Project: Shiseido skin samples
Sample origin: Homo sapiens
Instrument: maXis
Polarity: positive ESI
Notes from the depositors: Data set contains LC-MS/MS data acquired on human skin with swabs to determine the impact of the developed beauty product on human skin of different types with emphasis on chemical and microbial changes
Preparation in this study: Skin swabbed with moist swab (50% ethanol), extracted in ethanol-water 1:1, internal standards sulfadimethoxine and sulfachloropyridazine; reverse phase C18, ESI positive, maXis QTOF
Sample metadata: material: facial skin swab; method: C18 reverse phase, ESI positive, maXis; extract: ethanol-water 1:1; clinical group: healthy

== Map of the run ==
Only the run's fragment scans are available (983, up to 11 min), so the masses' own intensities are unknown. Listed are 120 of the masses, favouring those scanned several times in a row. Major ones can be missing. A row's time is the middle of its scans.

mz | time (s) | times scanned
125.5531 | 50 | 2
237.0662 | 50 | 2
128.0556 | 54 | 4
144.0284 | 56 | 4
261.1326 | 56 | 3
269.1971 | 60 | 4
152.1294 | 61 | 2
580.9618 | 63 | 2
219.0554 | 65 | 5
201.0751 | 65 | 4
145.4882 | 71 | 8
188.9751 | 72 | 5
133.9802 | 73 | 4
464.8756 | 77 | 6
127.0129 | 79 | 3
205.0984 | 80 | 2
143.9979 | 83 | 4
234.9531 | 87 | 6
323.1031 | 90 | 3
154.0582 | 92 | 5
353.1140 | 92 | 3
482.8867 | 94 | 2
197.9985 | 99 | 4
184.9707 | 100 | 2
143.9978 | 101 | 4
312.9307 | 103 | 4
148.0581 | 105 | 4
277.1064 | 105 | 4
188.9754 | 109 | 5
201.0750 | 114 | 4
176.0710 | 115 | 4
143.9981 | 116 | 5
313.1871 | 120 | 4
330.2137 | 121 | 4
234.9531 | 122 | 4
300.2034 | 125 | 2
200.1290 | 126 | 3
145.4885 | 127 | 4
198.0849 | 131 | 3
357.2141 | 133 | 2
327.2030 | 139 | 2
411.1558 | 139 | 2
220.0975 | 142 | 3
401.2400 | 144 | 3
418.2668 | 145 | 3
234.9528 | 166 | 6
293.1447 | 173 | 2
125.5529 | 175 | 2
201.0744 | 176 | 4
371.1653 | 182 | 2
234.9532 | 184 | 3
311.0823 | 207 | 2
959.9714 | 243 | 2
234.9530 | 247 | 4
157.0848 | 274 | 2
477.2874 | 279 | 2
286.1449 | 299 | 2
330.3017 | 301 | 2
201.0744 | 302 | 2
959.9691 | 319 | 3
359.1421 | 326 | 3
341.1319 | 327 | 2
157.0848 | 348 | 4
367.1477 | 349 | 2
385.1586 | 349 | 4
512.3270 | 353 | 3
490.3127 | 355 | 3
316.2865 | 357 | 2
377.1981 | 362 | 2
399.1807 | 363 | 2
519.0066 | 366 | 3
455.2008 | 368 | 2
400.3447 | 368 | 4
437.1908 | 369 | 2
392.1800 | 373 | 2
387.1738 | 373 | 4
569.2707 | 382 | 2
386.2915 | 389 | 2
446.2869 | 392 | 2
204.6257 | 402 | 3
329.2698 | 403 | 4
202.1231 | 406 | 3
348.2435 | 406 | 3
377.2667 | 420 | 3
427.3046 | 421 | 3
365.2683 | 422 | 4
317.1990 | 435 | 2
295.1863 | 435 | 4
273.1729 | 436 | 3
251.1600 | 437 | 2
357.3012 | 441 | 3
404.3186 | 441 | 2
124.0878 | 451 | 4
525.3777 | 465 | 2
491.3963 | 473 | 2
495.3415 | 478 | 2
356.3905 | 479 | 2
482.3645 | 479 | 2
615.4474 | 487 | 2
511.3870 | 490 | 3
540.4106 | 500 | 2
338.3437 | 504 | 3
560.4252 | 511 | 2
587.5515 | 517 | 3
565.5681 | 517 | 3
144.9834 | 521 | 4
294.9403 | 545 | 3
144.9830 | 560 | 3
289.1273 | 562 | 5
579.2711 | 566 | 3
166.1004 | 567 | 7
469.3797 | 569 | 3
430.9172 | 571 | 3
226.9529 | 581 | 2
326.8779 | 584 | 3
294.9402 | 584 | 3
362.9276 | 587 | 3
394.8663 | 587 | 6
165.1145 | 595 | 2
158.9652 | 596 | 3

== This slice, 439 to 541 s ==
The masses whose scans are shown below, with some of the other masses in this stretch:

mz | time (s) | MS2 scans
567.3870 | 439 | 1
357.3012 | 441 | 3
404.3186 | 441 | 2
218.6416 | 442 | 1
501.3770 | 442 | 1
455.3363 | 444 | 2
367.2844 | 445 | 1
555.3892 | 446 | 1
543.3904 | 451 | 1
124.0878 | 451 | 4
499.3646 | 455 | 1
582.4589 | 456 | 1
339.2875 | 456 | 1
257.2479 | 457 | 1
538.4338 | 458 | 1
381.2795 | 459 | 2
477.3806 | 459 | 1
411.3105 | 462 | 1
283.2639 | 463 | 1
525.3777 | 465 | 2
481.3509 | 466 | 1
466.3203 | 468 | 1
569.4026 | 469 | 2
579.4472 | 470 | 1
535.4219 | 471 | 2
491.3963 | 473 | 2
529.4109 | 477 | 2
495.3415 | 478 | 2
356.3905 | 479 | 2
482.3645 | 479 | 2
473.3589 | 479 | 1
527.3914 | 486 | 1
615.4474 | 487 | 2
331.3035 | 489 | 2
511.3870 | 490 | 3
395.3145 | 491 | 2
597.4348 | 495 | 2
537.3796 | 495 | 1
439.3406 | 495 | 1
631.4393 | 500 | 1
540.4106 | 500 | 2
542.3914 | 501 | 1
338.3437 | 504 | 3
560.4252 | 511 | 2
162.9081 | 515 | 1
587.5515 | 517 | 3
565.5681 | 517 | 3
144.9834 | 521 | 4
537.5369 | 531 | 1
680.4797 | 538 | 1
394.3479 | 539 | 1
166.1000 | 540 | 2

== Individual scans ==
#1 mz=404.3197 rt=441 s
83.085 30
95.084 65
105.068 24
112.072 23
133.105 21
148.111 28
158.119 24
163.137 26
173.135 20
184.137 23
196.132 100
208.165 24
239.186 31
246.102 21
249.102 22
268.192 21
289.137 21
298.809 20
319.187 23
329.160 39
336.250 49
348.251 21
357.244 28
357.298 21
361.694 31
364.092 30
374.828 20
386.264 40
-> Small ions: 158.119 C8H16NO2+, 83.085 C6H11+. Tentative formulas, best first: C25H42NO3+, score 0.13. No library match.

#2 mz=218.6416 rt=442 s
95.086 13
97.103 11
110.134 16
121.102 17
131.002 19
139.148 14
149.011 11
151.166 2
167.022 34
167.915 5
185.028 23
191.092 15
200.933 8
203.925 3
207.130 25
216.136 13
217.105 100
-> No formula scored well. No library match.

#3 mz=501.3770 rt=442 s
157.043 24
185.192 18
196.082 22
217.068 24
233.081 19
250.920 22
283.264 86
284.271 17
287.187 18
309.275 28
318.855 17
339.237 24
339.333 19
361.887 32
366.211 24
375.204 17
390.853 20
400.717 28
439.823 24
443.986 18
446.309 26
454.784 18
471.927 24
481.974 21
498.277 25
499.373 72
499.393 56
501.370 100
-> Tentative composition C26H54NaO7+. Another ion of the same compound would help confirm this. Some main peaks are unassigned, so the spectrum may be mixed.

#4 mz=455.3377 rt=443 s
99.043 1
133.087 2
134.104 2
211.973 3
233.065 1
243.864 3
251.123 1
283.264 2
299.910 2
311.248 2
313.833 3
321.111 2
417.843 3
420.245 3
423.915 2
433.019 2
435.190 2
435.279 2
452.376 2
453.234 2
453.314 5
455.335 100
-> Tentative composition C24H48NaO6+. Another ion of the same compound would help confirm this.

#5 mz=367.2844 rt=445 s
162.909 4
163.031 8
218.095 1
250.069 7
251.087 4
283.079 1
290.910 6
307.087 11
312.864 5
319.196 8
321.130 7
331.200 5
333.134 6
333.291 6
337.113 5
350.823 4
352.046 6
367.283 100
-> Tentative composition C20H40NaO4+. Another ion of the same compound would help confirm this.

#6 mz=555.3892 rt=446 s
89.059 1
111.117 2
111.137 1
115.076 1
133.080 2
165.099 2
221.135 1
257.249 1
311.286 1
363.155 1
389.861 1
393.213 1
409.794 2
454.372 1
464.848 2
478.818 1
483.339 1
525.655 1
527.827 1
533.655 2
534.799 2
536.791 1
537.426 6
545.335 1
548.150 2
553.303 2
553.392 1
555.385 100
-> Small ions: 111.117 C8H15+, 89.059 C4H9O2+. Possible markers: 89.059 (polyethylene glycol unit). No formula scored well. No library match.

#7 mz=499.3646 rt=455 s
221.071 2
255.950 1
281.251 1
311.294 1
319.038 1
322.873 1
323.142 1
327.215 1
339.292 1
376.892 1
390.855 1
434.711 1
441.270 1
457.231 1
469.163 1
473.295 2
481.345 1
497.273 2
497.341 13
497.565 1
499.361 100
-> Tentative composition C26H52NaO7+. Another ion of the same compound would help confirm this.

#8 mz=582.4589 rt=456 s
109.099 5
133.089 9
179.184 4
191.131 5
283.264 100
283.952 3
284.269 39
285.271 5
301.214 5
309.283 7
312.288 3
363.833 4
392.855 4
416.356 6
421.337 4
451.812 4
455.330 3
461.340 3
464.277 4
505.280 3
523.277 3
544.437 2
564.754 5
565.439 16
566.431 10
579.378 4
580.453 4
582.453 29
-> [M+NH4]+ of C30H60O9; probably CCCCCCCCCCCCCCCC(=O)OCCOCCOCCOCCOCCOCCOCCO or a near isomer. Confidence 0.71. Likely class: Fatty Acyls.
Peaks: 582.453 precursor; 566.431 C29H60NO9+ (CH4 lost); 309.283 C20H37O2+; 301.214 C20H29O2+; 283.264 C18H35O2+

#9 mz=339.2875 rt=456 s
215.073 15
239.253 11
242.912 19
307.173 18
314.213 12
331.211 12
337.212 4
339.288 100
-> The ion is C19H40NaO3+. Another ion of the same compound would help confirm this.

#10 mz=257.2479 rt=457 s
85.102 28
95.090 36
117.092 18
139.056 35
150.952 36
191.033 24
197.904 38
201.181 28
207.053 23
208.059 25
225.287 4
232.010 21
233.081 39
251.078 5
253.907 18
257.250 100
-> Tentative composition C16H33O2+. A better scan would help confirm this. Some main peaks are unassigned, so the spectrum may be mixed.

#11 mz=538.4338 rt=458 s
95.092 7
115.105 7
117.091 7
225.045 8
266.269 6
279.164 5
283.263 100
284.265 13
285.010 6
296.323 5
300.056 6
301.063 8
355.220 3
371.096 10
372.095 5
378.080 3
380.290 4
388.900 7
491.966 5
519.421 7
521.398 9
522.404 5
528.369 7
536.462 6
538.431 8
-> [M+NH4]+ of C28H56O8; a weak lead is CCCCCCCCCCCCCCCC(=O)OCCOCCOCCOCCOCCOCCO or something close to it. A better scan would help confirm this. Confidence 0.67.
Peaks: 538.431 precursor; 522.404 C27H56NO8+ (CH4 lost); 283.263 C18H35O2+; 117.091 C6H13O2+

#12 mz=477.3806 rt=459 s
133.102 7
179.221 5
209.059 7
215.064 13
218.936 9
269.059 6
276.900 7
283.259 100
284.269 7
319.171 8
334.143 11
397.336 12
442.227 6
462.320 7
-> Tentative composition C26H53O7+. A better scan would help confirm this. Some main peaks are unassigned, so the spectrum may be mixed.

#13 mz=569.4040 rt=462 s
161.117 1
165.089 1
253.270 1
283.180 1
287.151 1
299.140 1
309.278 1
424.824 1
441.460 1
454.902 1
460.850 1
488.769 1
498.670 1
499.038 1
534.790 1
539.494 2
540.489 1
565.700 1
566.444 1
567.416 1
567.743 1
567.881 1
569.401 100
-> The ion is C30H58NaO8+. Another ion of the same compound would help confirm this.

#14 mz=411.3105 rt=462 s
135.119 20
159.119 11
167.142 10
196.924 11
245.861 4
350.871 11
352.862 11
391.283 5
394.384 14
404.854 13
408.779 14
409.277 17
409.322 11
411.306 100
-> Tentative composition C24H43O5+. A better scan would help confirm this.

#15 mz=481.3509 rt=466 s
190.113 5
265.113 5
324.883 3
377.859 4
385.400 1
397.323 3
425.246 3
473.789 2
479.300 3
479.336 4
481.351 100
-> The ion is C26H50NaO6+. Another ion of the same compound would help confirm this.

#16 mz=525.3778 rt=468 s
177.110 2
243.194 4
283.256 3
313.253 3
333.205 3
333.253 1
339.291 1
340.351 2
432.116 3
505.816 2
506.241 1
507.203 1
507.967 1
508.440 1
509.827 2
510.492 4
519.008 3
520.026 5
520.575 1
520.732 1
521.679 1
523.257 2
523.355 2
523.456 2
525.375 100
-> The ion is C28H54NaO7+. A better scan would help confirm this.

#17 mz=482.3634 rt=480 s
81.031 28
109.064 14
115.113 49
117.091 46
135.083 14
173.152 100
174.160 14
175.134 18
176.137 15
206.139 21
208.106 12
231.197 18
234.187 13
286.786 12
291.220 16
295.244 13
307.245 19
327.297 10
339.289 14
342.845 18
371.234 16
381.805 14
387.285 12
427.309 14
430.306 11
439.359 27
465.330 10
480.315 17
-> Losses from the precursor: HNCO to 439.359. Small ions: 174.160 C8H20N3O+. No formula scored well. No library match.

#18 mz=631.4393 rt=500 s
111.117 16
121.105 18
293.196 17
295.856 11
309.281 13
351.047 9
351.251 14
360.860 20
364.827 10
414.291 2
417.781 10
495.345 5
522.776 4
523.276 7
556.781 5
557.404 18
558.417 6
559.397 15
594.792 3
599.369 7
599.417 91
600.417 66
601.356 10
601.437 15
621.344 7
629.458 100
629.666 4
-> Losses from the precursor: CH4O to 599.417. Small ions: 111.117 C8H15+. No formula scored well. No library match.

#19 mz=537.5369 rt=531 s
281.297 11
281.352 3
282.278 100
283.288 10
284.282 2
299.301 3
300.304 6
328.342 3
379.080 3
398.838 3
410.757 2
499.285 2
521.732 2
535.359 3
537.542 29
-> [M+H]+ of C34H68N2O2; a weak lead is N-[2-(hexadecanoylamino)ethyl]hexadecanamide, CCCCCCCCCCCCCCCC(=O)NCCNC(=O)CCCCCCCCCCCCCCC or something close to it. Confidence 0.53. Likely class: Fatty Acyls. A better scan would help confirm this.
Peaks: 537.542 precursor; 282.278 C18H36NO+; 281.297 C18H37N2+

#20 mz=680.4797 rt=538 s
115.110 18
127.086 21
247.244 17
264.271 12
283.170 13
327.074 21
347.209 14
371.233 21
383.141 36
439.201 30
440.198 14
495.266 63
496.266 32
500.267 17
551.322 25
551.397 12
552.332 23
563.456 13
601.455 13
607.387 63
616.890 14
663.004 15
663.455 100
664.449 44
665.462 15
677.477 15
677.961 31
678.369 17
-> Tentative composition C42H67NO4P+. Confidence 0.58.
Peaks: 664.449 C41H63NO4P+ (CH4 lost); 663.455 C42H64O4P+ (NH3 lost); 607.387 C38H56O4P+ (C4H11N lost); 496.266 C29H39NO4P+; 495.266 C30H40O4P+; 440.198 C25H31NO4P+; 439.201 C26H32O4P+; 383.141 C22H24O4P+; 264.271 C18H34N+; 247.244 C18H31+; 115.110 C7H15O+

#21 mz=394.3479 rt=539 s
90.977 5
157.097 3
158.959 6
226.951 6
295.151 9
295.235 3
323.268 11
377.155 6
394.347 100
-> Tentative composition C28H44N+. A better scan would help confirm this.

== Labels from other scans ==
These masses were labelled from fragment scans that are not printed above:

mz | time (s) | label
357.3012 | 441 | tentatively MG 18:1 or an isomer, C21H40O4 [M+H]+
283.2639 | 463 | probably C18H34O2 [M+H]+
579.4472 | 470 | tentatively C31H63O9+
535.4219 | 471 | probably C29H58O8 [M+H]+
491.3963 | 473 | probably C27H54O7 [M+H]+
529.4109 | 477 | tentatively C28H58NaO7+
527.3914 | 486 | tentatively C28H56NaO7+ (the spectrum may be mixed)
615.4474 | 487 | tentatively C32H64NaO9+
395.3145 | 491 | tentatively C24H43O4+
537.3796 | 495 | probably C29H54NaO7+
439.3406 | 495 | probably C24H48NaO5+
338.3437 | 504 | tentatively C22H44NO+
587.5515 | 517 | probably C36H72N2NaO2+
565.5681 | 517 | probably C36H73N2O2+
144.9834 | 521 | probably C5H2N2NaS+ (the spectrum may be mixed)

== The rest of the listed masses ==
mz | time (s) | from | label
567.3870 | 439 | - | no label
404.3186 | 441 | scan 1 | no label
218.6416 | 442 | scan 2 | no label
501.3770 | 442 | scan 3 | tentatively C26H54NaO7+ (the spectrum may be mixed)
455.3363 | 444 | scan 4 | tentatively C24H48NaO6+, in a PEG-type series, so probably a contaminant
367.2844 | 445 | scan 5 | tentatively C20H40NaO4+, in a PEG-type series, so probably a contaminant
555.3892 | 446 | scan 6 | no label
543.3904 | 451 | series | probably an ethoxylated polymer, one of a series 44.026 Da apart in neutral mass
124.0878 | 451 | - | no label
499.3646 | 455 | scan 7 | tentatively C26H52NaO7+, in a PEG-type series, so probably a contaminant
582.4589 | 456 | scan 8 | likely CCCCCCCCCCCCCCCC(=O)OCCOCCOCCOCCOCCOCCOCCO or an isomer, C30H60O9 [M+NH4]+, usually a lab contaminant
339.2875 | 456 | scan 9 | probably C19H40NaO3+
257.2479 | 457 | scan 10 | tentatively C16H33O2+ (the spectrum may be mixed)
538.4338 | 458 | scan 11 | tentatively CCCCCCCCCCCCCCCC(=O)OCCOCCOCCOCCOCCOCCO or an isomer, C28H56O8 [M+NH4]+, usually a lab contaminant
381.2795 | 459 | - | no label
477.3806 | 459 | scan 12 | tentatively C26H53O7+ (the spectrum may be mixed)
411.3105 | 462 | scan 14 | tentatively C24H43O5+, in a PEG-type series, so probably a contaminant
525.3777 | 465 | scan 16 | probably C28H54NaO7+
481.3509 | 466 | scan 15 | probably C26H50NaO6+
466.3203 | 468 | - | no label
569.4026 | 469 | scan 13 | probably C30H58NaO8+
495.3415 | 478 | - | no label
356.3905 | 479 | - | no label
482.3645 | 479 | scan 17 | no label
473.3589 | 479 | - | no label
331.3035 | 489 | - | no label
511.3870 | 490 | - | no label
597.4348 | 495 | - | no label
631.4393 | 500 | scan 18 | no label
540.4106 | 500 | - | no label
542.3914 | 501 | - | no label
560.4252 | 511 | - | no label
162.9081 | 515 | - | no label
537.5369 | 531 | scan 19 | tentatively N-[2-(hexadecanoylamino)ethyl]hexadecanamide or an isomer, C34H68N2O2 [M+H]+, usually a lab contaminant
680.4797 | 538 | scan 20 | tentatively C42H67NO4P+
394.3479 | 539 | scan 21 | tentatively C28H44N+
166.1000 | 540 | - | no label